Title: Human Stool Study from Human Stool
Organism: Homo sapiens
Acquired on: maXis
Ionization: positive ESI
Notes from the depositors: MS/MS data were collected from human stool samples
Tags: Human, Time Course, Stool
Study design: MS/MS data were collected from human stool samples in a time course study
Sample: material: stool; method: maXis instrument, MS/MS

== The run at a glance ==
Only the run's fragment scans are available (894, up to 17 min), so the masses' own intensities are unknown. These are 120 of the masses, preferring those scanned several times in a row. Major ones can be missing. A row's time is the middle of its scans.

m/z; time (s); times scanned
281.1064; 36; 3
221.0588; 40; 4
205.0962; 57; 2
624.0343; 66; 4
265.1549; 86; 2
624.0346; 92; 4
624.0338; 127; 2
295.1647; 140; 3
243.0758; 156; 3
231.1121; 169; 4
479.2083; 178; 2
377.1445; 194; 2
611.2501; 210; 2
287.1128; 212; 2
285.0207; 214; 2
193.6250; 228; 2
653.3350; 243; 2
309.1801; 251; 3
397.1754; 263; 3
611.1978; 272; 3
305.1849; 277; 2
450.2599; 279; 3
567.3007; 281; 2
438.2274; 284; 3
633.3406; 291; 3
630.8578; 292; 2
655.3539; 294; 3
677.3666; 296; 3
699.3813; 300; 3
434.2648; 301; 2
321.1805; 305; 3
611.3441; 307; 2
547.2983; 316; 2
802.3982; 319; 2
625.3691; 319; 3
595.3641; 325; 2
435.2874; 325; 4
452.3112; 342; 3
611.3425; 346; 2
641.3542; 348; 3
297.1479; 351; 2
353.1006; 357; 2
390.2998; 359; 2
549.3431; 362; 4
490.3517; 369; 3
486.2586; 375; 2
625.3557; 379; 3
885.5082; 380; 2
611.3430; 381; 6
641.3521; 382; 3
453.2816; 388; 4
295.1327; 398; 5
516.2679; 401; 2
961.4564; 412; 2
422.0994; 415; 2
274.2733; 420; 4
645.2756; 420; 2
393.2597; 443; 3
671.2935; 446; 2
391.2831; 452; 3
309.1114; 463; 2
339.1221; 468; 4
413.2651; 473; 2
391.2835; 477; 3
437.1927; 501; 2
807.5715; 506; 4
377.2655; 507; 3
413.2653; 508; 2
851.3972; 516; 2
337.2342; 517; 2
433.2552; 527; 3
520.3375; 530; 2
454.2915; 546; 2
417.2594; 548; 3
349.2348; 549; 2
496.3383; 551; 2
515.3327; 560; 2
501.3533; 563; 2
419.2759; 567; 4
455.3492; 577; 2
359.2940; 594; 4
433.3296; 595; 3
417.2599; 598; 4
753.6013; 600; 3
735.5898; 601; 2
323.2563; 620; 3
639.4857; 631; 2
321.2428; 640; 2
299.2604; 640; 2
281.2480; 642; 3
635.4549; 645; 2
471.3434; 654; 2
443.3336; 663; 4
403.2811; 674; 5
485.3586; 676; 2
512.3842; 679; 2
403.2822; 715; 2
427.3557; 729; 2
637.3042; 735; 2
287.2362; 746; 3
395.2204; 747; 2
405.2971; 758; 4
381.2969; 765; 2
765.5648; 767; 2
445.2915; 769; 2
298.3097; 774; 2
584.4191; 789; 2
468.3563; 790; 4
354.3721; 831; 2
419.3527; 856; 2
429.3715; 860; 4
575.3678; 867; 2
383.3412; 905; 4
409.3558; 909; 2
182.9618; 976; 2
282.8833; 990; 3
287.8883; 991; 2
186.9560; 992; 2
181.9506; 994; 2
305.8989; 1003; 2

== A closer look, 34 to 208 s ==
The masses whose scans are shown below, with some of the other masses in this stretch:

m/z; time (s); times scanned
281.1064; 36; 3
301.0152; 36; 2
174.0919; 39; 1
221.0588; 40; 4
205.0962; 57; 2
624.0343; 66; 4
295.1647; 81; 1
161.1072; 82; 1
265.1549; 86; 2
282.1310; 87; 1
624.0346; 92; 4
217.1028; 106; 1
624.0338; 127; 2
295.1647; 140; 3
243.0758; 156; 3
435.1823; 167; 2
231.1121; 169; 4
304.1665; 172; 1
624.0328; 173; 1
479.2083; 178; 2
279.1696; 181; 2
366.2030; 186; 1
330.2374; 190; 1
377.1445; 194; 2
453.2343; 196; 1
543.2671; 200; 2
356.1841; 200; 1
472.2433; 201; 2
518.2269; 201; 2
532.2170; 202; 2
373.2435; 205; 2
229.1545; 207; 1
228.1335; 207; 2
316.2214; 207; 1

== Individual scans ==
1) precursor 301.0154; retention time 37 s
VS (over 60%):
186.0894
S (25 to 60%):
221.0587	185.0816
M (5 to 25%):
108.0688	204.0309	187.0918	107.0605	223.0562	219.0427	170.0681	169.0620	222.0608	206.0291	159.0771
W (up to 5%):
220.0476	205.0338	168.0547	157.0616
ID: Mass differences fit SO3 to 221.0587.

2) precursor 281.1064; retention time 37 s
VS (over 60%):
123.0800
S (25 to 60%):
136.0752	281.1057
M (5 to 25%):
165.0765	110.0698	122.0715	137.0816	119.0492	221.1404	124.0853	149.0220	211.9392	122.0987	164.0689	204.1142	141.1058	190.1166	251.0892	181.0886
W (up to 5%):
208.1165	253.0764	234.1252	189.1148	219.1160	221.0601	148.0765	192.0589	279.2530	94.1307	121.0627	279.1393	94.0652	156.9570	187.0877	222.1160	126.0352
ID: Small ions: 137.0816 C6H9N4+, 136.0752 C8H10NO+, 123.0800 C8H11O+, 122.0715 C6H8N3+. Commonly read as 136.0752 (tyrosine immonium), though other structures fit.

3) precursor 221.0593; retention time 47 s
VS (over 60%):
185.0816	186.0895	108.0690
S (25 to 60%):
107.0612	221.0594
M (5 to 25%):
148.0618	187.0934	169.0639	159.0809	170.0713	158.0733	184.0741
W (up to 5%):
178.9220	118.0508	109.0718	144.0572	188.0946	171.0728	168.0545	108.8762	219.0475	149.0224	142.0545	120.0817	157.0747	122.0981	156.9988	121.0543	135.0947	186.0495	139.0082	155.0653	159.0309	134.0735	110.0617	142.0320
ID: Small ions: 170.0713 C10H8N3+, 148.0618 C6H6N5+.

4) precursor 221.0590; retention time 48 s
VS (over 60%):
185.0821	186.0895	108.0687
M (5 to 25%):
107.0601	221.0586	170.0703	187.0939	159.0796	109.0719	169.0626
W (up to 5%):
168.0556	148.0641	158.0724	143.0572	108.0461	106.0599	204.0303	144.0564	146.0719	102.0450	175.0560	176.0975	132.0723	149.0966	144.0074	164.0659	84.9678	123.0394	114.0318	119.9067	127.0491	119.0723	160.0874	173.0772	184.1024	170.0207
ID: Ion C10H10ClN4+, likely [M+H]+ of C10H9ClN4; structure open.
Ranked candidates for C10H9ClN4 [M+H]+: 4-N-(6-chloropyridazin-3-yl)benzene-1,4-diamine, Nc1ccc(Nc2ccc(Cl)nn2)cc1 (0.28) | 4-N-(5-chloropyrimidin-2-yl)benzene-1,4-diamine, Nc1ccc(Nc2ncc(Cl)cn2)cc1 (0.04) | Nc1ccc(Nc2nccc(Cl)n2)cc1 (in silico) (0.03) | none of these (0.65)
Fragment ions: 221.0586 C10H10ClN4+ (precursor) | 186.0895 C10H10N4+• | 185.0821 C10H9N4+ (loss of HCl) | 170.0703 C10H8N3+ (loss of H2ClN) | 108.0687 C6H8N2+• | 107.0601 C6H7N2+

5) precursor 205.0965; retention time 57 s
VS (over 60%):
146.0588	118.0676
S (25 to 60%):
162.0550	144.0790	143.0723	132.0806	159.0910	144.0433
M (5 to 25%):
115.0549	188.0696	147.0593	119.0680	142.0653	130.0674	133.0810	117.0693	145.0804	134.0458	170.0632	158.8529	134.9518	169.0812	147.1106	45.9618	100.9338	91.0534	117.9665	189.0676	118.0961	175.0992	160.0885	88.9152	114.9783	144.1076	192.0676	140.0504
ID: Tentatively Tryptophan, NC(Cc1c[nH]c2ccccc12)C(=O)O (C11H12N2O2, [M+H]+).

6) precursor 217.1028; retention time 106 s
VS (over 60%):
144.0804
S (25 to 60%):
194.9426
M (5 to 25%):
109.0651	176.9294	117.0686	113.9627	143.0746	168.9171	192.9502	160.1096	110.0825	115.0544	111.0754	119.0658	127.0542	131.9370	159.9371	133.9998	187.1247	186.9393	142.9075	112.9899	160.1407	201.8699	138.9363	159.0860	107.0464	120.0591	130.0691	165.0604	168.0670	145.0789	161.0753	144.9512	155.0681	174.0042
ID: Small ions: 127.0542 C10H7+, 115.0544 C9H7+.

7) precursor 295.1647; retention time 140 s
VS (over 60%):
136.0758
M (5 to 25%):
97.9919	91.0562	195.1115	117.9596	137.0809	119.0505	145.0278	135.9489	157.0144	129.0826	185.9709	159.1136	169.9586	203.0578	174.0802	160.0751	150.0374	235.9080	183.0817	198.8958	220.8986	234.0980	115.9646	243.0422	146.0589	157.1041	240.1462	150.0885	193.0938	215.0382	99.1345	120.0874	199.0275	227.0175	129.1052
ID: Tentative composition C15H23N2O4+. Class: Carboxylic acids and derivatives.
Fragment ions: 160.0751 C10H10NO+ | 159.1136 C7H15N2O2+ | 145.0278 C9H5O2+ | 136.0758 C8H10NO+

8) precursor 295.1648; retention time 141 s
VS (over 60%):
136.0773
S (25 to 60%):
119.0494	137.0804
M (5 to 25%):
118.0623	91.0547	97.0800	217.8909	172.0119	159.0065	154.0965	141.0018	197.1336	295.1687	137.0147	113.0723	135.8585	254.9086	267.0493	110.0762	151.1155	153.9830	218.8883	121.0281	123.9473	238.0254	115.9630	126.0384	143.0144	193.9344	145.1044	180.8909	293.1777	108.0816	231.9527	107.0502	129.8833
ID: Ion formula C15H23N2O4+; adduct and structure open. This scan alone may not settle the call. Much of the strong signal is not assigned to this ion.

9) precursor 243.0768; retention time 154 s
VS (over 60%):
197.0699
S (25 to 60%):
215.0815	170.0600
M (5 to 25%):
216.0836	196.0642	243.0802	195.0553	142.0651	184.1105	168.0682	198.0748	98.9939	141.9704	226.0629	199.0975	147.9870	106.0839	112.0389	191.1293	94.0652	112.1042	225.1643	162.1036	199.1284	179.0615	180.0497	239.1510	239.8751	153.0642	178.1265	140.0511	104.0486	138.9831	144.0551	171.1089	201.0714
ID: Mass differences fit CO to 215.0815. Small ions: 142.0651 C10H8N+, 94.0652 C6H8N+.

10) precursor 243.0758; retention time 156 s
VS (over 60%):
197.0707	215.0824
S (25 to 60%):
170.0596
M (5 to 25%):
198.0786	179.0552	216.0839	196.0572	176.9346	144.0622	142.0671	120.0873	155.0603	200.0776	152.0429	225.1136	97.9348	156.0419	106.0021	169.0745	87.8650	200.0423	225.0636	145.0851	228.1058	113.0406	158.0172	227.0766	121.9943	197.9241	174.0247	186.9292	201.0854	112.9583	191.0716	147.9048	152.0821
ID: Ion C13H11N2O3+, likely [M+H]+ of C13H10N2O3; structure open. This scan alone may not settle the call.
Fragment ions: 198.0786 C12H10N2O+• | 197.0707 C12H9N2O+ (loss of CH2O2) | 170.0596 C11H8NO+ (loss of C2H3NO2) | 155.0603 C10H7N2+ (loss of C3H4O3)

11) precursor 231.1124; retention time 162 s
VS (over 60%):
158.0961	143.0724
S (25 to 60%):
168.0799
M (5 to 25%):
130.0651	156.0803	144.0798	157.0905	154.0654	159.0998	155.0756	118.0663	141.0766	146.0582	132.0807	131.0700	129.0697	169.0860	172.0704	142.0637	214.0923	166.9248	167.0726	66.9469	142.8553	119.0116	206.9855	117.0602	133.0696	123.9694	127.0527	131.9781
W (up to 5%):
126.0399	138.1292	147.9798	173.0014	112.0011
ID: [M+H]+ of C13H14N2O2, probably Tetrahydroharman-3-carboxylic acid, CC1NC(C(=O)O)Cc2c1[nH]c1ccccc21. Class: Harmala alkaloids.
Ranked candidates for C13H14N2O2 [M+H]+: Tetrahydroharman-3-carboxylic acid, CC1NC(C(=O)O)Cc2c1[nH]c1ccccc21 (0.70) | CC1c2c([nH]c3ccccc23)CNC1C(=O)O (0.04) | none of these (0.26)
Fragment ions: 168.0799 C12H10N+ (loss of CH5NO2) | 158.0961 C11H12N+ (loss of C2H3NO2) | 156.0803 C11H10N+ (loss of C2H5NO2) | 154.0654 C11H8N+ (loss of C2H7NO2) | 144.0798 C10H10N+ (loss of C3H5NO2) | 143.0724 C10H9N+• | 132.0807 C9H10N+ (loss of C4H5NO2) | 130.0651 C9H8N+ indolylmethyl (quinolinium) | 129.0697 C10H9+

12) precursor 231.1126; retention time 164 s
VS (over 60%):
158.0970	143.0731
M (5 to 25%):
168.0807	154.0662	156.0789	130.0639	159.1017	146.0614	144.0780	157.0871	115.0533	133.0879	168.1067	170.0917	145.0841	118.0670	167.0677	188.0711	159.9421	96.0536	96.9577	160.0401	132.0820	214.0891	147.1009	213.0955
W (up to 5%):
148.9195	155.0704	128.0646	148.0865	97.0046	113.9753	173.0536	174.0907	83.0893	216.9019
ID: [M+H]+ of C13H14N2O2, probably Tetrahydroharman-3-carboxylic acid, CC1NC(C(=O)O)Cc2c1[nH]c1ccccc21. Class: Harmala alkaloids. This scan alone may not settle the call.
Ranked candidates for C13H14N2O2 [M+H]+: Tetrahydroharman-3-carboxylic acid, CC1NC(C(=O)O)Cc2c1[nH]c1ccccc21 (0.80) | none of these (0.20)
Fragment ions: 188.0711 C11H10NO2+ (loss of C2H5N) | 174.0907 C11H12NO+ (loss of C2H3NO) | 168.0807 C12H10N+ (loss of CH5NO2) | 160.0401 C9H6NO2+ (loss of C4H9N) | 158.0970 C11H12N+ (loss of C2H3NO2) | 143.0731 C10H9N+• | 115.0533 C9H7+

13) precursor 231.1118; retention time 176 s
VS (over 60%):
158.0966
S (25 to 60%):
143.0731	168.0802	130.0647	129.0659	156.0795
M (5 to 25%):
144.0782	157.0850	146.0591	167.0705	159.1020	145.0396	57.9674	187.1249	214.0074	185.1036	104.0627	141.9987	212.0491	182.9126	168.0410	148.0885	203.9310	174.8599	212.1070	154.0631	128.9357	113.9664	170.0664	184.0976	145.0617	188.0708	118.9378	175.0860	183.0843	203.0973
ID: Ion formula C13H15N2O2+; adduct and structure open.

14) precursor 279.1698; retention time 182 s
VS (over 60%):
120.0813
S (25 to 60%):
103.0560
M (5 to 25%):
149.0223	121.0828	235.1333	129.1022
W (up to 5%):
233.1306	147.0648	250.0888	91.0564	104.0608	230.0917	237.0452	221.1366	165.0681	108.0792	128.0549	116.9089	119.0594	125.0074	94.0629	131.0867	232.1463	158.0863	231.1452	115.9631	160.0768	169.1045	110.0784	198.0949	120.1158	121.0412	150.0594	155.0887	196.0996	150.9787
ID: Ion C15H23N2O3+, likely [M+H]+ of C15H22N2O3; structure open. Class: Carboxylic acids and derivatives.
Fragment ions: 235.1333 C14H19O3+ (loss of CH4N2) | 149.0223 C8H5O3+ | 129.1022 C6H13N2O+ | 120.0813 C8H10N+

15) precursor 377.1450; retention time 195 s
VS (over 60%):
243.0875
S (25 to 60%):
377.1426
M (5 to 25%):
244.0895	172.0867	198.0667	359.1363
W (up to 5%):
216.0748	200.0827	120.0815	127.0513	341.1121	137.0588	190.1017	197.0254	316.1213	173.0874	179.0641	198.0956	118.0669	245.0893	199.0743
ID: [M+H]+ of C17H20N4O6: Riboflavin, Cc1cc2nc3c(=O)[nH]c(=O)nc-3n(CC(O)C(O)C(O)CO)c2cc1C. Class: Pteridines and derivatives.
Ranked candidates for C17H20N4O6 [M+H]+: Riboflavin, Cc1cc2nc3c(=O)[nH]c(=O)nc-3n(CC(O)C(O)C(O)CO)c2cc1C (0.91) | none of these (0.09)
Fragment ions: 377.1426 C17H21N4O6+ (precursor) | 243.0875 C12H11N4O2+ (piece *n1c2nc(=O)[nH]c(=O)c-2nc2cc(C)c(C)cc21) | 200.0827 C11H10N3O+ | 198.0667 C11H8N3O+ | 172.0867 C10H10N3+

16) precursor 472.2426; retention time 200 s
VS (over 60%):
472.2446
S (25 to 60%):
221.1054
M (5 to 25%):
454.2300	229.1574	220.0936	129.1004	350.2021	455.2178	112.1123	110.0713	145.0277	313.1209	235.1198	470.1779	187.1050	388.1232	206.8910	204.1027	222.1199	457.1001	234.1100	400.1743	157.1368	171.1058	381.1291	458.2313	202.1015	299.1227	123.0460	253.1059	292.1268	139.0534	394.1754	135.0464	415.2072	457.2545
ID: Tentative composition C25H34N3O6+.

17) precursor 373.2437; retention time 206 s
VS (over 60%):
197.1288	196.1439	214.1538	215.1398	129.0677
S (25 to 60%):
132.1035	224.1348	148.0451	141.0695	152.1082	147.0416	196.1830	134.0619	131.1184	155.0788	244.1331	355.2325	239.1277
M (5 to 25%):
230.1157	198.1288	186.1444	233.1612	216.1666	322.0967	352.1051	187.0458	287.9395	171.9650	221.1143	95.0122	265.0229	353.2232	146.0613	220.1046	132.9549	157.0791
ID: Ion formula C17H33N4O5+; adduct and structure open. This scan alone may not settle the call.

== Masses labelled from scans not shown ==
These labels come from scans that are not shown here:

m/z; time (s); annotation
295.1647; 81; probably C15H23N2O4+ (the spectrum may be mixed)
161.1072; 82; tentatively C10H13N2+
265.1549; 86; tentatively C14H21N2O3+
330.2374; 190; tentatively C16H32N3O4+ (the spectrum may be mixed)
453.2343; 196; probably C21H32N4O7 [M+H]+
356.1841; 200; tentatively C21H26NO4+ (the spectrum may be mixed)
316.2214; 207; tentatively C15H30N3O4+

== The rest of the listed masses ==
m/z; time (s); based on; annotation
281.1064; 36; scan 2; not assigned
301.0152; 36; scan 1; not assigned
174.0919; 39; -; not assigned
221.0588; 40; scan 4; probably C10H9ClN4 [M+H]+
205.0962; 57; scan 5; tentatively Tryptophan, C11H12N2O2 [M+H]+
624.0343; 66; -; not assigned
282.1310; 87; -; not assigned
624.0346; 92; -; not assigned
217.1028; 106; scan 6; not assigned
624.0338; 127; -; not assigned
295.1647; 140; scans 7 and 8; tentatively C15H23N2O4+
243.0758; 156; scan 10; probably C13H10N2O3 [M+H]+
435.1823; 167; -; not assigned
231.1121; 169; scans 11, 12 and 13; likely Tetrahydroharman-3-carboxylic acid, C13H14N2O2 [M+H]+
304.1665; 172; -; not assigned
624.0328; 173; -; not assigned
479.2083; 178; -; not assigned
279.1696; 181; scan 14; probably C15H22N2O3 [M+H]+
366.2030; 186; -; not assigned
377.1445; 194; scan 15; Riboflavin, C17H20N4O6 [M+H]+
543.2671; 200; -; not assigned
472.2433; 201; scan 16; tentatively C25H34N3O6+
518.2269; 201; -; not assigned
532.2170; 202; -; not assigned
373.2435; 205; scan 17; probably C17H33N4O5+
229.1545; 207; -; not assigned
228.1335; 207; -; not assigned